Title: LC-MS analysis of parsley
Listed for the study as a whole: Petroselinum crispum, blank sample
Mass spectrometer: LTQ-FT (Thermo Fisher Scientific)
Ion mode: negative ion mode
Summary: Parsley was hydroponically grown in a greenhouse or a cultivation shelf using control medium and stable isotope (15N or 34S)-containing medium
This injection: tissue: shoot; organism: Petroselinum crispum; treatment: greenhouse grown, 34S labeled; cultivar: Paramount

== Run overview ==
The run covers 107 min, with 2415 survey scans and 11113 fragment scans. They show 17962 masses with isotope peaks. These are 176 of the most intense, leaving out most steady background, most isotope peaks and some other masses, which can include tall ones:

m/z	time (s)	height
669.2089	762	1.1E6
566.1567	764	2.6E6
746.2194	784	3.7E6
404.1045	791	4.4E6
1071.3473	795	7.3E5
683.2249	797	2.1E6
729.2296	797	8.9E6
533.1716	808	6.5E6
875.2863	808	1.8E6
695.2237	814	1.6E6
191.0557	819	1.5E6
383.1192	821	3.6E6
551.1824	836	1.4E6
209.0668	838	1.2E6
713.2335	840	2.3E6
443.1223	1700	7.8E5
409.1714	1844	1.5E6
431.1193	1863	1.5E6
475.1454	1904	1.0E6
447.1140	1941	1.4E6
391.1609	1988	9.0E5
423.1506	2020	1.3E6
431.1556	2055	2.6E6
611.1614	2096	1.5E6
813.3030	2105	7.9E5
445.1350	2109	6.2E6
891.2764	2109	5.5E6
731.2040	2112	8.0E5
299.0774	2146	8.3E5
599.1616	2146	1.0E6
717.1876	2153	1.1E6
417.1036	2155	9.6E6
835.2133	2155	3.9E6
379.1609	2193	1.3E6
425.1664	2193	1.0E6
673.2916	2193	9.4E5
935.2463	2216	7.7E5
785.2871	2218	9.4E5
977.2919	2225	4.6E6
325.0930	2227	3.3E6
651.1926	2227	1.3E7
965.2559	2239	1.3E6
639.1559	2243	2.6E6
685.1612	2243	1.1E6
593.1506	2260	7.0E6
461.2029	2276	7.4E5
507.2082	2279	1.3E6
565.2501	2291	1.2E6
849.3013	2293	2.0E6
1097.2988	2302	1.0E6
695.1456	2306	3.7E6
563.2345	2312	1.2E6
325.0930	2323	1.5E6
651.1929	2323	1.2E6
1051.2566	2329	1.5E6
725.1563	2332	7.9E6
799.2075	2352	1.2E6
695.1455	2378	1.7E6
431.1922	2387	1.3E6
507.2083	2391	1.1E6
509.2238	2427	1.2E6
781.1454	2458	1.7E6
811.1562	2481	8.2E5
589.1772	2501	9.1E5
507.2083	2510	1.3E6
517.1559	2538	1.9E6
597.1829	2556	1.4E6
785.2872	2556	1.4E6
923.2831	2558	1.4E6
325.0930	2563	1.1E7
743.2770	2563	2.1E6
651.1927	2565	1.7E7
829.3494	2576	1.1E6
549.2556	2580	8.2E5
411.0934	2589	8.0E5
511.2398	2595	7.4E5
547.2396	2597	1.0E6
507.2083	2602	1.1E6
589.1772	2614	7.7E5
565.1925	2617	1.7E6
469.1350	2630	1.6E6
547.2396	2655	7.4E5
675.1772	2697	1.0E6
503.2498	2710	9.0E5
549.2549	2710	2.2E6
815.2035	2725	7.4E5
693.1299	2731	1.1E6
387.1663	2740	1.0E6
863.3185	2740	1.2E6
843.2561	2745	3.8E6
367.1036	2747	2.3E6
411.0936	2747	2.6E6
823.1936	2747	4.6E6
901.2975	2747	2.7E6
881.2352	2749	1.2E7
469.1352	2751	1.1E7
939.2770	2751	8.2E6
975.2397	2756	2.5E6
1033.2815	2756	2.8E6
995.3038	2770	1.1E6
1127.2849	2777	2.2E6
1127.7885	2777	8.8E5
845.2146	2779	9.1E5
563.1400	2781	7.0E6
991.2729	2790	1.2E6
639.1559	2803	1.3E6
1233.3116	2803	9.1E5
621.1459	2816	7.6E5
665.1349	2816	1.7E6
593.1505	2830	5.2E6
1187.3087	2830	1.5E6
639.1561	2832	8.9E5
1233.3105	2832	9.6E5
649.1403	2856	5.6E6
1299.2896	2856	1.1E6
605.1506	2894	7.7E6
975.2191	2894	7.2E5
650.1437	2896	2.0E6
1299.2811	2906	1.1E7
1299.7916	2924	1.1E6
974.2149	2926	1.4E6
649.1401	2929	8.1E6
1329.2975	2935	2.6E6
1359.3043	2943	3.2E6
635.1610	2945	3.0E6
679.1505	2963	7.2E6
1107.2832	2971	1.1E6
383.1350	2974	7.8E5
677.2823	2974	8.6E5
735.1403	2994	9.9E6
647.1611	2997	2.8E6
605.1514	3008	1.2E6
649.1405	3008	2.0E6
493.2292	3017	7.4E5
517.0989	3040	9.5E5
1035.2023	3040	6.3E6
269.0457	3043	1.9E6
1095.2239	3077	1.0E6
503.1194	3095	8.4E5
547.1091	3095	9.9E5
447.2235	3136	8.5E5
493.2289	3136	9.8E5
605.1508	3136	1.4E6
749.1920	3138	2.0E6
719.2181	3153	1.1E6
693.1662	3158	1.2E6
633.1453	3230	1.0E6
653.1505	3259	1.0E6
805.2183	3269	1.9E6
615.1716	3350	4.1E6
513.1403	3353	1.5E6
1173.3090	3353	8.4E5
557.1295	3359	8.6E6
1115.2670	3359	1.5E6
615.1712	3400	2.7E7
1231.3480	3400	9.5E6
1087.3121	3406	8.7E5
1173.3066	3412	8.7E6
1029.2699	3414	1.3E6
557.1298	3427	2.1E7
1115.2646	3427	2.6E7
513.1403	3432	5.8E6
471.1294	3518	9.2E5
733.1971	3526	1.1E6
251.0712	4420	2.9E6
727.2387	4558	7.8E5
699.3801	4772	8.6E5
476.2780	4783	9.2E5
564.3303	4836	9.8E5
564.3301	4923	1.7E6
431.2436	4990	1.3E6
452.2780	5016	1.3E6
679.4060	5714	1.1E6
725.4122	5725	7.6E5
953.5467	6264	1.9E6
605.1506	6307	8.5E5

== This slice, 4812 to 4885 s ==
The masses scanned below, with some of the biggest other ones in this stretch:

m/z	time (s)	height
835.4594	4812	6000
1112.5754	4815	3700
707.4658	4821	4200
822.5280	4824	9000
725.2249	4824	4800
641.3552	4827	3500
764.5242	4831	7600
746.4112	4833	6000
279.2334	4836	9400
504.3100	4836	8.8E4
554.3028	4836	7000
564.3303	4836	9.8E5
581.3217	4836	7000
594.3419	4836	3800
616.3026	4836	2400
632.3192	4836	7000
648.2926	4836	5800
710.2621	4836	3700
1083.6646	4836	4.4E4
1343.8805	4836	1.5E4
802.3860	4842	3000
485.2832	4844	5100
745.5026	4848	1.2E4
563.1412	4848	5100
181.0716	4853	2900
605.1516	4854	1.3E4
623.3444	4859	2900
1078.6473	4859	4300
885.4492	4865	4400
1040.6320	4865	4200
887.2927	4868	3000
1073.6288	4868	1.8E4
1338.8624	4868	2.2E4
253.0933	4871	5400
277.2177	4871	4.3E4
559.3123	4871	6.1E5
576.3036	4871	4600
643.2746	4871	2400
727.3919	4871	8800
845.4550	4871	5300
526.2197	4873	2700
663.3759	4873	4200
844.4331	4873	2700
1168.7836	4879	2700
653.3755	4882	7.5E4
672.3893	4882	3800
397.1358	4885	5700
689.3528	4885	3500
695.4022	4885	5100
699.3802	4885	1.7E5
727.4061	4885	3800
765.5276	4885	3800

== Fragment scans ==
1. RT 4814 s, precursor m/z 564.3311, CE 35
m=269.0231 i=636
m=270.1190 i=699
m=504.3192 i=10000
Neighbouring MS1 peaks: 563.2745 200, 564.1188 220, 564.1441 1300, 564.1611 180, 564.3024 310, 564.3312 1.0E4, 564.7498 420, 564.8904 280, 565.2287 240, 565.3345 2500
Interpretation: Ion formula probably C27H51NO9P-.

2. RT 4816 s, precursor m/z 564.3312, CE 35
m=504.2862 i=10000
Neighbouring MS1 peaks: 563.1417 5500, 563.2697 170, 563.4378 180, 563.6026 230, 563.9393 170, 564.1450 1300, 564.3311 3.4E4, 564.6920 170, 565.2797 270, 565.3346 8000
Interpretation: Ion formula probably C27H51NO9P-. A better scan would help confirm this. Estimated probability 0.83.
Assigned peaks: m/z 504.2862 C25H45O8P-•

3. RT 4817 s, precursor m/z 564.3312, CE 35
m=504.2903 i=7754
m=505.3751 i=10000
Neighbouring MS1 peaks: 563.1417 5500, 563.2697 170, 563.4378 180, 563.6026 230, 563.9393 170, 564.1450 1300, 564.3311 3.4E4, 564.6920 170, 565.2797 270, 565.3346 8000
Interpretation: Ion formula probably C27H51NO9P-. A better scan would help confirm this. Some main peaks are unassigned, so the spectrum may be mixed.

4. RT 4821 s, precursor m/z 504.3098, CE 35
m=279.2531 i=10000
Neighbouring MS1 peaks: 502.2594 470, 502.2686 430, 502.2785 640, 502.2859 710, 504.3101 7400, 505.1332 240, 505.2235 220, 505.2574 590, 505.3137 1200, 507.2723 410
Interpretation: Ion formula probably C25H47NO7P-. A better scan would help confirm this.

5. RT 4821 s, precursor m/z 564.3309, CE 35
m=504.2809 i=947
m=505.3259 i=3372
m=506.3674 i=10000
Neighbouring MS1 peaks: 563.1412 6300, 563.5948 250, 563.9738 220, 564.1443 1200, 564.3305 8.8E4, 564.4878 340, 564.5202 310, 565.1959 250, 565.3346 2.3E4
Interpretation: Ion formula probably C27H51NO9P-. A better scan would help confirm this. Some main peaks are unassigned, so the spectrum may be mixed.

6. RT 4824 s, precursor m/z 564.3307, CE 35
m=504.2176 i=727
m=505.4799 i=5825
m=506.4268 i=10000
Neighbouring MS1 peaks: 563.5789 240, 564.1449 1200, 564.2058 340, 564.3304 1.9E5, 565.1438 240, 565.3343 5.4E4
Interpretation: Ion formula probably C27H51NO9P-. A better scan would help confirm this. Some main peaks are unassigned, so the spectrum may be mixed.

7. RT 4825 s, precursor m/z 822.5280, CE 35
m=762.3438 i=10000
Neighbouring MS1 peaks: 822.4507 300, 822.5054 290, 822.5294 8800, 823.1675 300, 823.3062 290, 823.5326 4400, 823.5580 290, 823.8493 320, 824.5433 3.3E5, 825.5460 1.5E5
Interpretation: Ion formula probably C45H77NO10P-. Some main peaks are unassigned, so the spectrum may be mixed.

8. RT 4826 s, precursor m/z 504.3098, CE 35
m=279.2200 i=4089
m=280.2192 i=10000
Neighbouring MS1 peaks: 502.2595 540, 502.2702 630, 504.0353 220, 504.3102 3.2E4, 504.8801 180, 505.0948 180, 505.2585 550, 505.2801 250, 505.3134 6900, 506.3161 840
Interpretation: Ion formula probably C25H47NO7P-. A better scan would help confirm this. Estimated probability 0.71.
Assigned peaks: m/z 279.2200 C17H29NO2-•
Structure candidates for C25H48NO7P [M-H]-, most likely first: CCCCCC=CCC=CCCCCCCCC(=O)OC(CO)COP(=O)(O)OCCN(C)C: 0.11; something else: 0.89

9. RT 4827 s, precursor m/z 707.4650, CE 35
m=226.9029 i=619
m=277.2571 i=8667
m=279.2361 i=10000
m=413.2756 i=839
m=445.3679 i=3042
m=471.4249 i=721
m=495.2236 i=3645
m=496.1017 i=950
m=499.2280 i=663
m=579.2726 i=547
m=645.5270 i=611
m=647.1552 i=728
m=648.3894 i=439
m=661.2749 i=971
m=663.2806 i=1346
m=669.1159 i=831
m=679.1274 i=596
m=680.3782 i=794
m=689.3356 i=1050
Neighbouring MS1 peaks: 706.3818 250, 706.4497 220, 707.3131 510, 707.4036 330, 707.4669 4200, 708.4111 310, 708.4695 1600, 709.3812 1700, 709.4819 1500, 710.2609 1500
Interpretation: Ion formula probably C40H68O8P-. Some main peaks are unassigned, so the spectrum may be mixed.

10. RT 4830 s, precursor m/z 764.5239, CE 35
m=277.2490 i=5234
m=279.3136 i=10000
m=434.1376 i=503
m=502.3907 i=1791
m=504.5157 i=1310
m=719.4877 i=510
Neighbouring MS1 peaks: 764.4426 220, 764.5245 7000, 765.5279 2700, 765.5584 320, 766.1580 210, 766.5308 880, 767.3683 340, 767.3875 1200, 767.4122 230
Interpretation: Ion formula probably C43H75NO8P-. This ion alone may not settle the call. Some main peaks are unassigned, so the spectrum may be mixed.

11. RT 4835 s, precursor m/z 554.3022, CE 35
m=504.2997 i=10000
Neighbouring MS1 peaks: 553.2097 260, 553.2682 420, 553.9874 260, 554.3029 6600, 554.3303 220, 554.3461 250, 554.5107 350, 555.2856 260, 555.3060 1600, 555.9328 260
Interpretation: This mass peaks at the same time as that of scan 1, and the two masses fit one molecule, C26H50NO7P, as [M+HCOO]- there and [M+Cl]- here. Going by this scan only: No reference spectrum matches. Ranked ion formulas (unconfirmed): C26H50ClNO7P-, score 0.20; C34H40N3O4-, score 0.18.

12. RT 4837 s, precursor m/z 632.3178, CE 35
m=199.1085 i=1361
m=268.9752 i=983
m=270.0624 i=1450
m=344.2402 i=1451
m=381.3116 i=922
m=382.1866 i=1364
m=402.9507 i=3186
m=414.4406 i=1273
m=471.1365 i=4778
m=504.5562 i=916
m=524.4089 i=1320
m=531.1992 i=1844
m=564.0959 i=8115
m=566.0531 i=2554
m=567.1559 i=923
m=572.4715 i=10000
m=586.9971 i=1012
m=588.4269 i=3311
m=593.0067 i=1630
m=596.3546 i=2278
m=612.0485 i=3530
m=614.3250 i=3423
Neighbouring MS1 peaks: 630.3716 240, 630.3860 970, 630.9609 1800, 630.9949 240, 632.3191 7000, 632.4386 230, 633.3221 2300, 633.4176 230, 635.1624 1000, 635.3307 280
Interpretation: This mass peaks at the same time as that of scan 1, and together they fit one molecule, C26H50NO7P, as [M+HCOO]- there and [M+HCOO+HCOONa]- here. The ion is then C28H52NNaO11P-.

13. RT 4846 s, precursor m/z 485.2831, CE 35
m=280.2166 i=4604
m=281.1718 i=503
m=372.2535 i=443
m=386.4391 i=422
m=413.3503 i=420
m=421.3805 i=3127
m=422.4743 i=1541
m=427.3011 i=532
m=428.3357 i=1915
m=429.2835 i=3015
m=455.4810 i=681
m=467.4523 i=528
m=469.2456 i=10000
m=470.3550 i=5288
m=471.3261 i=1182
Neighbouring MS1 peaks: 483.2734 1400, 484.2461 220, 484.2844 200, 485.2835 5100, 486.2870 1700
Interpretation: Ion formula probably C29H42O4P-. Some main peaks are unassigned, so the spectrum may be mixed.

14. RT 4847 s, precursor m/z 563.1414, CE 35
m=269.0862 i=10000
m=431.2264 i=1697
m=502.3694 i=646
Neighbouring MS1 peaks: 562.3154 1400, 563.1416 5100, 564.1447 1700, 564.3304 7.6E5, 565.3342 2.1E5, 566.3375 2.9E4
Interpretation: Ion formula probably C26H27O14-. A better scan would help confirm this.

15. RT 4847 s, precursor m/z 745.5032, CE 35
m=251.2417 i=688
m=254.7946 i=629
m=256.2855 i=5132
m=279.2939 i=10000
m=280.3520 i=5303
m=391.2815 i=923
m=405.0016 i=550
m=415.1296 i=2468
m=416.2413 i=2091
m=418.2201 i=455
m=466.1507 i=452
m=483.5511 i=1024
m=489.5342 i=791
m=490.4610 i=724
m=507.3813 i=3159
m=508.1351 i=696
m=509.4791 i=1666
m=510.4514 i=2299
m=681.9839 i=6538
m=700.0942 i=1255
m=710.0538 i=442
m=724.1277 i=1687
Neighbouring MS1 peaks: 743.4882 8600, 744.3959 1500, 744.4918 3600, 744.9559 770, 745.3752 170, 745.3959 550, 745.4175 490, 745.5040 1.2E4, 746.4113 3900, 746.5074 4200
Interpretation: Ion formula probably C40H74O10P-. A better scan would help confirm this. Some main peaks are unassigned, so the spectrum may be mixed.

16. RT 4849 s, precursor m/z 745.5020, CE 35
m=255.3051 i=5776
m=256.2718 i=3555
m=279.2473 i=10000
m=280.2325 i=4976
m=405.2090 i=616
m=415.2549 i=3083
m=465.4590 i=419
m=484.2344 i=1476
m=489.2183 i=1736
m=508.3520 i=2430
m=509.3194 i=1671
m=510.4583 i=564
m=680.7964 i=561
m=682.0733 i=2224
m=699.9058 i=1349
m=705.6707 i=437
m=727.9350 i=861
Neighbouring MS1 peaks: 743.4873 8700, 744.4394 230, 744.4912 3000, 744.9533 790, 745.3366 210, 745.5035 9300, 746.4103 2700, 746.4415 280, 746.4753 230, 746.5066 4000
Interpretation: Ion formula probably C40H74O10P-.

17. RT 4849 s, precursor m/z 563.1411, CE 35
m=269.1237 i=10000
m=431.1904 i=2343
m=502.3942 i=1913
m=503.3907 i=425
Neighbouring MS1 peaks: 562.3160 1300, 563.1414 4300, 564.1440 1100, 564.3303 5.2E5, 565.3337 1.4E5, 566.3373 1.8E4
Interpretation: Composition C26H27O14-; not identified further.

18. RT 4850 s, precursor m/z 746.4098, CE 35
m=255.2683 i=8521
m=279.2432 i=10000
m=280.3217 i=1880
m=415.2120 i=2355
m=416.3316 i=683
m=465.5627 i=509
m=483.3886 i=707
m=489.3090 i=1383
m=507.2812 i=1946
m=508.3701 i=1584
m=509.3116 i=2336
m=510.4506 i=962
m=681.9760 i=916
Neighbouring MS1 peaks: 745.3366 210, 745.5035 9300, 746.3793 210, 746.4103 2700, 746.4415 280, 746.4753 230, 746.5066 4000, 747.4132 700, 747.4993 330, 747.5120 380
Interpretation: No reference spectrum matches. Formula: undetermined. The spectrum may be mixed.

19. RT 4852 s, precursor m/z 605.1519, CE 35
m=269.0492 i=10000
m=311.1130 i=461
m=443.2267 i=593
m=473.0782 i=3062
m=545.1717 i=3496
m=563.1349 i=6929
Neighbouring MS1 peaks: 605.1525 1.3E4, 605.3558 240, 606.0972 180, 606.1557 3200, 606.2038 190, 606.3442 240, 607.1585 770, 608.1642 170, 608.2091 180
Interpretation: Ion formula probably C28H29O15-. A better scan would help confirm this.

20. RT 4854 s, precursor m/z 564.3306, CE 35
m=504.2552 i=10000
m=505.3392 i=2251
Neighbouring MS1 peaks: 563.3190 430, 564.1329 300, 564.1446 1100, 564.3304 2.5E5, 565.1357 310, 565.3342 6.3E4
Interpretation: Ion formula probably C27H51NO9P-. Some main peaks are unassigned, so the spectrum may be mixed.

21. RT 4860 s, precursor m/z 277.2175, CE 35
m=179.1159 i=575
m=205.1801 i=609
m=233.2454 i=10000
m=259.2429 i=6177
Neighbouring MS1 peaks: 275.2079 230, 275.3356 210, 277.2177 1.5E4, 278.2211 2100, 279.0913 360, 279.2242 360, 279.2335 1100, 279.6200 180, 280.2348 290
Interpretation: Ion formula probably C18H29O2-. A better scan would help confirm this. Some main peaks are unassigned, so the spectrum may be mixed.

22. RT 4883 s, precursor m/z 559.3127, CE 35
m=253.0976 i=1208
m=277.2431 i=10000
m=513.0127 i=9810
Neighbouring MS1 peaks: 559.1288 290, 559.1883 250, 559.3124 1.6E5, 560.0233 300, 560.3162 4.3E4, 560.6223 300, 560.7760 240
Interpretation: Ion formula probably C28H47O11-. A better scan would help confirm this. Some main peaks are unassigned, so the spectrum may be mixed.

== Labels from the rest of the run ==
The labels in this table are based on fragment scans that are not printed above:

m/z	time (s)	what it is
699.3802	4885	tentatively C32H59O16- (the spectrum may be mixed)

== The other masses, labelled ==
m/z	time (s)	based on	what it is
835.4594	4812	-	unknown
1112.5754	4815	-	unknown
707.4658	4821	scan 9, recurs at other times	tentatively C40H68O8P- (the spectrum may be mixed) (perhaps background, or a peak's tail)
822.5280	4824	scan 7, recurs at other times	tentatively C45H77NO10P- (the spectrum may be mixed) (perhaps background, or a peak's tail)
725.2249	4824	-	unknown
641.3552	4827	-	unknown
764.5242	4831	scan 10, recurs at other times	tentatively C43H75NO8P- (the spectrum may be mixed) (perhaps background, or a peak's tail)
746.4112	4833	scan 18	unknown
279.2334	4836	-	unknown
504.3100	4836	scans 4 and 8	tentatively C25H47NO7P-
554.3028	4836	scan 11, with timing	probably [M+Cl]- of the molecule that gives 564.3303 (tentatively C26H50NO7P)
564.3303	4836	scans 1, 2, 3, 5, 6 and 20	tentatively C27H51NO9P-, which with 554.3028, 581.3217 and 632.3192 fits [M+HCOO]- of C26H50NO7P
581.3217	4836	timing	probably [M+NO3]- of the molecule that gives 564.3303 (tentatively C26H50NO7P)
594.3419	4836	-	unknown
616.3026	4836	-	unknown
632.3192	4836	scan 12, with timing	probably [M+HCOO+HCOONa]- of the molecule that gives 564.3303 (tentatively C26H50NO7P)
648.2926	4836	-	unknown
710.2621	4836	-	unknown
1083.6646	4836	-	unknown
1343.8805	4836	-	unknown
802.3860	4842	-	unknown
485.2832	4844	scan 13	tentatively C29H42O4P- (the spectrum may be mixed)
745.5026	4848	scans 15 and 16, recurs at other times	tentatively C40H74O10P- (the spectrum may be mixed) (perhaps background, or a peak's tail)
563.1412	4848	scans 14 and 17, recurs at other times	tentatively C26H27O14- (perhaps background, or a peak's tail)
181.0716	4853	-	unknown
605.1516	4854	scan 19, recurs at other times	tentatively C28H29O15- (perhaps background, or a peak's tail)
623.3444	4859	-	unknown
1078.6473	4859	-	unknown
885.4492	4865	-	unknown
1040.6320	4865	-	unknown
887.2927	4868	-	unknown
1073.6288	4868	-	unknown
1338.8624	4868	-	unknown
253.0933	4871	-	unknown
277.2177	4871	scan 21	tentatively C18H29O2- (the spectrum may be mixed)
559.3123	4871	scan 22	tentatively C28H47O11- (the spectrum may be mixed)
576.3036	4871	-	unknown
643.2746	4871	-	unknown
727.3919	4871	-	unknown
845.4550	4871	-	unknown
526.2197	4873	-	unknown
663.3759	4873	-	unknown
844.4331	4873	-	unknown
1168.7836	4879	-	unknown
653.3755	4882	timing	probably [M-H]- of the molecule that gives 699.3802 (tentatively C31H58O14)
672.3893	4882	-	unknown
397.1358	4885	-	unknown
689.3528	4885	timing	probably [M+Cl]- of the molecule that gives 699.3802 (tentatively C31H58O14)
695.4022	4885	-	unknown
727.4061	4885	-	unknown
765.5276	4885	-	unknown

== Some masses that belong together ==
- At 4836 s, 4 masses probably come from one molecule, C26H50NO7P: 564.3303 [M+HCOO]-, 554.3028 [M+Cl]-, 581.3217 [M+NO3]- and 632.3192 [M+HCOO+HCOONa]-.
- At 4885 s, 3 masses probably come from one molecule, C31H58O14: 699.3802 [M+HCOO]-, 653.3755 [M-H]- and 689.3528 [M+Cl]-.